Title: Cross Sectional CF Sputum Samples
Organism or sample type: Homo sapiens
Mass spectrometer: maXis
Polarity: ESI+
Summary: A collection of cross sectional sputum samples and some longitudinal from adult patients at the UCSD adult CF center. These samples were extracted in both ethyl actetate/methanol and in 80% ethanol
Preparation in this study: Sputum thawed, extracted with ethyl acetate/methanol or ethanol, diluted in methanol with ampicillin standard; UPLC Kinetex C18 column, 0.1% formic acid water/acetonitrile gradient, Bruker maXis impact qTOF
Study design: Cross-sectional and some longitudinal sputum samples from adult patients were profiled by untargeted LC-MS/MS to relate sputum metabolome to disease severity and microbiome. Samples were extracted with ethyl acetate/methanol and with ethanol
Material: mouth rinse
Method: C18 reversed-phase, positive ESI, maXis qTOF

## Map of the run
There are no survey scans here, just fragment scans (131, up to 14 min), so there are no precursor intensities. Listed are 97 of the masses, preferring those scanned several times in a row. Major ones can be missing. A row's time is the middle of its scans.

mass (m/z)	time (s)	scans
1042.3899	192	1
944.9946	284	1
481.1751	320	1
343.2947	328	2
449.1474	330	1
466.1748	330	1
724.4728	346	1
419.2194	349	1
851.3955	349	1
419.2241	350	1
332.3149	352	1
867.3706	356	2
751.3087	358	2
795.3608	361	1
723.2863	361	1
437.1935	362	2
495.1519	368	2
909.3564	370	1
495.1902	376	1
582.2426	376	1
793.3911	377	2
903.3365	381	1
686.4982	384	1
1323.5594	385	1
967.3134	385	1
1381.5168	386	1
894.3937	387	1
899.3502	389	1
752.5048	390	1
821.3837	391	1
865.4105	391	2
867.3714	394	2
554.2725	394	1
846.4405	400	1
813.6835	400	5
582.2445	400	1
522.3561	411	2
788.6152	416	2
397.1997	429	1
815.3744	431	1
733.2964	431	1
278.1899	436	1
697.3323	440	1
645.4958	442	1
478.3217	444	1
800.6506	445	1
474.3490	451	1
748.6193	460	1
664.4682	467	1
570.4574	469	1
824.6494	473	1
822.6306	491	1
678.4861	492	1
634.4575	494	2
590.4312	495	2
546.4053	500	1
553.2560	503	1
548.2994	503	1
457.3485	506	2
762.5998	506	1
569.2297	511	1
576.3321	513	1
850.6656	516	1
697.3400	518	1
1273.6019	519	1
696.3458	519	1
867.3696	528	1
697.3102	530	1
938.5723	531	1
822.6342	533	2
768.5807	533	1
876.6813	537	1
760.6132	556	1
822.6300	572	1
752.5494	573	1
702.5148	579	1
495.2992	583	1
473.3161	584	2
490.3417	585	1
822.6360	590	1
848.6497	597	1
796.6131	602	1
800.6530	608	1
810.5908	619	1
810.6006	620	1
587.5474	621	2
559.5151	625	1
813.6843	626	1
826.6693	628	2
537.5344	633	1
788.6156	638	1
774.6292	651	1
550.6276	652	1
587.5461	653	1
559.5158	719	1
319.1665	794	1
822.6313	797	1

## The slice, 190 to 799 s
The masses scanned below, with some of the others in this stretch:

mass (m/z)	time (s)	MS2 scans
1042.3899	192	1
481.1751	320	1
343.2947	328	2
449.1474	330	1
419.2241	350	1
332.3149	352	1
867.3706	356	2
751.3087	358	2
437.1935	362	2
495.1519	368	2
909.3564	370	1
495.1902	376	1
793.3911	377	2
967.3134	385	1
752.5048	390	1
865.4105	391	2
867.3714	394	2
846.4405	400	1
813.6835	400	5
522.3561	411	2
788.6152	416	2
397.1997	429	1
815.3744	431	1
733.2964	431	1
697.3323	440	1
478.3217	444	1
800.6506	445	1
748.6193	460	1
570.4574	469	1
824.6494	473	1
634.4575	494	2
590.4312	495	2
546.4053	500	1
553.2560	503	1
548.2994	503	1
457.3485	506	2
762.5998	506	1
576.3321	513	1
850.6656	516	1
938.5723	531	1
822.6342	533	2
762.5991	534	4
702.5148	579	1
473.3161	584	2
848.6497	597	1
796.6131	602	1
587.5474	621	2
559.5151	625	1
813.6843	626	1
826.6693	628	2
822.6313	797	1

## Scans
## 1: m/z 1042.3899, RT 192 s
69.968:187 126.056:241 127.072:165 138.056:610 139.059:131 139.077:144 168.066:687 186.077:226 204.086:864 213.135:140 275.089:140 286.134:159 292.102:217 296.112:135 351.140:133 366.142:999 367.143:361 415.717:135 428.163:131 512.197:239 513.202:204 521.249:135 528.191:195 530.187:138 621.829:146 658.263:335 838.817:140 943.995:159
Best ion formula, uncertain: C39H68N3O29+.
Candidates for C39H67N3O29 [M+H]+, with the chance of each: CC(=O)NC1C(OC2C(O)C(OCCN)OC(CO)C2OC2OC(CO)C(O)C(O)C2O)OC(CO)C(OC2OC(CO)C(O)C(OC3(C(=O)O)CC(O)C(NC(C)=O)C(C(O)C(O)CO)O3)C2O)C1O (9%) | CC(=O)NC1C(OC2C(CO)OC(OC3C(CO)OC(OC(C(O)CO)C(O)C(O)CO)C(NC(C)=O)C3O)C(O)C2OC2(C(=O)O)CC(O)C(NC(C)=O)C(C(O)C(O)CO)O2)OC(CO)C(O)C1O (4%) | not listed (87%)

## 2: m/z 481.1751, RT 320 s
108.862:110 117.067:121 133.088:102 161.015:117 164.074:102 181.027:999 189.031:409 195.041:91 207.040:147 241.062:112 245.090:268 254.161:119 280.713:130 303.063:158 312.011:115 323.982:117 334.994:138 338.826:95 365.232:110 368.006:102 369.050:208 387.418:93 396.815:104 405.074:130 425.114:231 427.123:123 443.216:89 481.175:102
Neutral losses: C4H8 to 425.114.

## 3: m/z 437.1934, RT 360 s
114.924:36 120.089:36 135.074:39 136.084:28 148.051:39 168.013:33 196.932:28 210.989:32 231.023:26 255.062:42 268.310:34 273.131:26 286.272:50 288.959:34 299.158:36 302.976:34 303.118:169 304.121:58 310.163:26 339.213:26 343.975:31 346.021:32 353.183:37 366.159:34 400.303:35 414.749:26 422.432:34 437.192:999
Best ion formula, uncertain: C24H30NaO6+. This scan alone may not settle the call.

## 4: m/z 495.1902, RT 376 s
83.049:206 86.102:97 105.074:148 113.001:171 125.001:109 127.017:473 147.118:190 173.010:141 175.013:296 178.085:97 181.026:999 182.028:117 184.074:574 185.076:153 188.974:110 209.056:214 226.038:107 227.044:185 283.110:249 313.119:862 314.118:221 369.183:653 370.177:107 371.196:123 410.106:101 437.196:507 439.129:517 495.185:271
Neutral losses: C4H8 to 439.129. Low-mass fragments fit 147.118 C11H15+.

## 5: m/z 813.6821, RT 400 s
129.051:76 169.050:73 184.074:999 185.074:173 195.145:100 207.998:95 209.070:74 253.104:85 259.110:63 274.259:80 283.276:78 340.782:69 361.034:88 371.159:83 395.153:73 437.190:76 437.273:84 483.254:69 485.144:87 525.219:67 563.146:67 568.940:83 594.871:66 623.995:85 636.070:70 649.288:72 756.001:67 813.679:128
[M+H]+ of SM 42:2;O2, C47H93N2O6P (rule-based lipid annotation). Sum composition; the individual chains are not resolved.

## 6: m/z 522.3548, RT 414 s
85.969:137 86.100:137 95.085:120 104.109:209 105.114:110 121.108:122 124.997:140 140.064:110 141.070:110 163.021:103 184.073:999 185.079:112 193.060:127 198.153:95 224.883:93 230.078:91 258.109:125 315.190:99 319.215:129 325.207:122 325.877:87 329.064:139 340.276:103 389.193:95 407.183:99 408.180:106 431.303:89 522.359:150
Composition C26H53NO7P+; not identified further. This scan alone may not settle the call.

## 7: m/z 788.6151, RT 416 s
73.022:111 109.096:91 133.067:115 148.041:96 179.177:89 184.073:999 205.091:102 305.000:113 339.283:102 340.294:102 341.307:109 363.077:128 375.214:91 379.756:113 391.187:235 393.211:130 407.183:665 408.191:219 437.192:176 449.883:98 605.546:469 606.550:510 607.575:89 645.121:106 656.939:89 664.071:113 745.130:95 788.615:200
Level 3: PC 36:1 | C44H86NO8P | [M+H]+. Only the total of carbons and double bonds is known.

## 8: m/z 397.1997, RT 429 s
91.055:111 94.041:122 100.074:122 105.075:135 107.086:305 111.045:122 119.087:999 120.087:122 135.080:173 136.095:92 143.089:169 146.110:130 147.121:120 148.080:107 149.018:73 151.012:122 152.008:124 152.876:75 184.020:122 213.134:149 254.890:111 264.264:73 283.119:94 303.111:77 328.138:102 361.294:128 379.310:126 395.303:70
Assigned product ions: 135.080 C9H11O+, 111.045 C6H7O2+, 107.086 C8H11+, 91.055 C7H7+. Ion C24H29O5+, likely [M+H]+ of C24H28O5; structure open.

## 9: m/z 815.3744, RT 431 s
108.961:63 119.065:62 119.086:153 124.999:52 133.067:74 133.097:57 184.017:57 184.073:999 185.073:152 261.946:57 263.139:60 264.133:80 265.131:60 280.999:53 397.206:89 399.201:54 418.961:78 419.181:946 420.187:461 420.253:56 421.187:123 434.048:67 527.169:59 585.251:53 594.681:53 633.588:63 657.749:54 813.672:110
Elutes with scan 8, and the two masses fit one molecule, C24H28O5, as [M+H]+ there and [2M+Na]+ here. Without that clue: Low-mass fragments fit 133.097 C5H13N2O2+, 119.086 C9H11+.

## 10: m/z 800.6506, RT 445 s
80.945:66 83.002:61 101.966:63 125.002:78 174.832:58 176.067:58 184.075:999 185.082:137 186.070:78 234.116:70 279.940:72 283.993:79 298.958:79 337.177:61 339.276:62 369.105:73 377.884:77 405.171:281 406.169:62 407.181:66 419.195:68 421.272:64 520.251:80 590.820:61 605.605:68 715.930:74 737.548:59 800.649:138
[M+H]+ of PC O-38:2, C46H90NO7P (rule-based lipid annotation).

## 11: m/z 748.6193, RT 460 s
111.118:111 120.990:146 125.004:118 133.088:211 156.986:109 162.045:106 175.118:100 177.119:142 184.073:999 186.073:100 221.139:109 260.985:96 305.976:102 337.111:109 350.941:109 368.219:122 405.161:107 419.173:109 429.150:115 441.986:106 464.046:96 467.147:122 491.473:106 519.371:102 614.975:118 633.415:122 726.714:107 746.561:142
Level 3: PC O-34:0 | C42H86NO7P | [M+H]+. Sum composition; the individual chains are not resolved.

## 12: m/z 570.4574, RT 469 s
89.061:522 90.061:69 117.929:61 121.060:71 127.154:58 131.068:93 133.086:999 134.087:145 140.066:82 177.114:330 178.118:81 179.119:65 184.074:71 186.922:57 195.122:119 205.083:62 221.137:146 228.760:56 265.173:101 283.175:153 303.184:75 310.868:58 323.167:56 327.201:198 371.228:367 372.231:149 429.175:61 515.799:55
Composition C29H64NO9+; not identified further.

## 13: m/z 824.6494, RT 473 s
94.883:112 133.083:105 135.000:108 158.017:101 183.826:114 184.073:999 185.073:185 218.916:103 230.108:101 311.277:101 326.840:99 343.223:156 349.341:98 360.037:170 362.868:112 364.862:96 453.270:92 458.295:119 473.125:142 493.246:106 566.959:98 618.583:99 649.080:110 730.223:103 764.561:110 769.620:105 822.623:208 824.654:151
ether phosphatidylcholine; PC O-40:4; C48H90NO7P; [M+H]+. Sum composition; the individual chains are not resolved.

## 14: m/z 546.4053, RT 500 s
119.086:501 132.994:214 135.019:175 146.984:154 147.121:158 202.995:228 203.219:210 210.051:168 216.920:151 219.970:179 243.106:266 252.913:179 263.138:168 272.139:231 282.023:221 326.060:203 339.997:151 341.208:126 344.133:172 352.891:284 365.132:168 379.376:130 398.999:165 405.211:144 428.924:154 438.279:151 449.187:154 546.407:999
Low-mass fragments fit 119.086 C9H11+.

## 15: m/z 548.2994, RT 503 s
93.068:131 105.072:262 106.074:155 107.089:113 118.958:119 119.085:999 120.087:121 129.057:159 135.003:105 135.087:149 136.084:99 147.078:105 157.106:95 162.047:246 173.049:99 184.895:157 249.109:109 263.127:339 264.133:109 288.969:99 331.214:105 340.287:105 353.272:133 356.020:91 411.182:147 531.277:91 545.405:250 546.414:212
No confident match or formula.

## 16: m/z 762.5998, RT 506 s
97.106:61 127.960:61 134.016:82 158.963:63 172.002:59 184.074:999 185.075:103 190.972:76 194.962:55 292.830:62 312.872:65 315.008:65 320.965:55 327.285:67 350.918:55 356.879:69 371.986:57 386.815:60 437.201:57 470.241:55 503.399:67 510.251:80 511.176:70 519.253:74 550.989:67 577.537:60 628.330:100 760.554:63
Fragment formulas: 577.537 C41H69O+, 184.074 C5H15NO4P+. Fragments are those of a phosphatidylcholine. Mass fits PC 34:0, C42H84NO8P, as [M+H]+.

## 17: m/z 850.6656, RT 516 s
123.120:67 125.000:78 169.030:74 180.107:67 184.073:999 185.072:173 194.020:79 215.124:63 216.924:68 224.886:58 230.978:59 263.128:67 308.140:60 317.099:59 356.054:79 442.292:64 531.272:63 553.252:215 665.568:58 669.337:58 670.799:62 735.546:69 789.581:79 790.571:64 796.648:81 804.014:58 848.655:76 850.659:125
Level 3: PC O-42:5 | C50H92NO7P | [M+H]+. Sum composition; the individual chains are not resolved.

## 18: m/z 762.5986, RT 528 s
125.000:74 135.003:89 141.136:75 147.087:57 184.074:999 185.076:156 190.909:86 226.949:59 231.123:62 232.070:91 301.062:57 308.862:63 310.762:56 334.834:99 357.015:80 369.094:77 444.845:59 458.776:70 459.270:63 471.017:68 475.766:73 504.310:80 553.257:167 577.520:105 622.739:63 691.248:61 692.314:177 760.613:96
Level 3: PC 34:0 | C42H84NO8P | [M+H]+. Sum composition; the individual chains are not resolved.

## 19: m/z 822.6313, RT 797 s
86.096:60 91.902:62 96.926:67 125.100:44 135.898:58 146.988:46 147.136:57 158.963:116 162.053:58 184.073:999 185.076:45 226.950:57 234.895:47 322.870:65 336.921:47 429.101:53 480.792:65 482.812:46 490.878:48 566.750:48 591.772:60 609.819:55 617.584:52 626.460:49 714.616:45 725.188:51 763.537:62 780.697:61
Peaks explained: 714.616 C42H85NO5P+, 617.584 C41H77O3+, 184.073 C5H15NO4P+, 86.096 C5H12N+. ether phosphatidylcholine; PC O-40:5; C48H88NO7P; [M+H]+. Only the total of carbons and double bonds is known.

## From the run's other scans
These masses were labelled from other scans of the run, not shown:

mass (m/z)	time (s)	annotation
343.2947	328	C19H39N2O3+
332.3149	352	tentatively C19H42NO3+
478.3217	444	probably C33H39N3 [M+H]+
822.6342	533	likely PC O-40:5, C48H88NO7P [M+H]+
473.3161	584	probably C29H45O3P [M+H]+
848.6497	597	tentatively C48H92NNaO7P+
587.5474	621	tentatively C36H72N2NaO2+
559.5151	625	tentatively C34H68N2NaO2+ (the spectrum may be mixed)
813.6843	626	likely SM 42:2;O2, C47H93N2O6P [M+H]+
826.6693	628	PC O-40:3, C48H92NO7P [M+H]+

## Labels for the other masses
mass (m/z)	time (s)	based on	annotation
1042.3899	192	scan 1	tentatively C39H68N3O29+
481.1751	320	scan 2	unassigned
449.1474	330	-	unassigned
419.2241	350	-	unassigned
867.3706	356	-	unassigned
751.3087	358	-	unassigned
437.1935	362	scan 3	tentatively C24H30NaO6+
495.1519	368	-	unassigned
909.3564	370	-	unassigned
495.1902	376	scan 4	unassigned
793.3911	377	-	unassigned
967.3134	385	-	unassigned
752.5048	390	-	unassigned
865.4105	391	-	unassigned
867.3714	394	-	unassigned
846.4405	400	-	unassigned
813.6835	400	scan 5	SM 42:2;O2, C47H93N2O6P [M+H]+
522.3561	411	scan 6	probably C26H53NO7P+
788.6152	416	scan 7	PC 36:1, C44H86NO8P [M+H]+
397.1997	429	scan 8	probably C24H28O5 [M+H]+
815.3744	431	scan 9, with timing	probably [2M+Na]+ of the molecule that gives 397.1997 (C24H28O5)
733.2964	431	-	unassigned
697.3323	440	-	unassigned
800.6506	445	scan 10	PC O-38:2, C46H90NO7P [M+H]+
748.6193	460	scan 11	PC O-34:0, C42H86NO7P [M+H]+
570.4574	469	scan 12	C29H64NO9+
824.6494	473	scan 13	PC O-40:4, C48H90NO7P [M+H]+
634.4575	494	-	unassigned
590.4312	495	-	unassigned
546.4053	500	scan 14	unassigned
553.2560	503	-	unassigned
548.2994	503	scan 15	unassigned
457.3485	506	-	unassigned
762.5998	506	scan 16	PC 34:0, C42H84NO8P [M+H]+
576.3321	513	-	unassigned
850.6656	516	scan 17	PC O-42:5, C50H92NO7P [M+H]+
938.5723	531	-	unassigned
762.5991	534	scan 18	PC 34:0, C42H84NO8P [M+H]+
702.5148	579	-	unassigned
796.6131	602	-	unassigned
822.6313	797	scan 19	PC O-40:5, C48H88NO7P [M+H]+

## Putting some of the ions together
- At 429 s, 2 masses probably come from one molecule, C24H28O5: 397.1997 [M+H]+ and 815.3744 [2M+Na]+.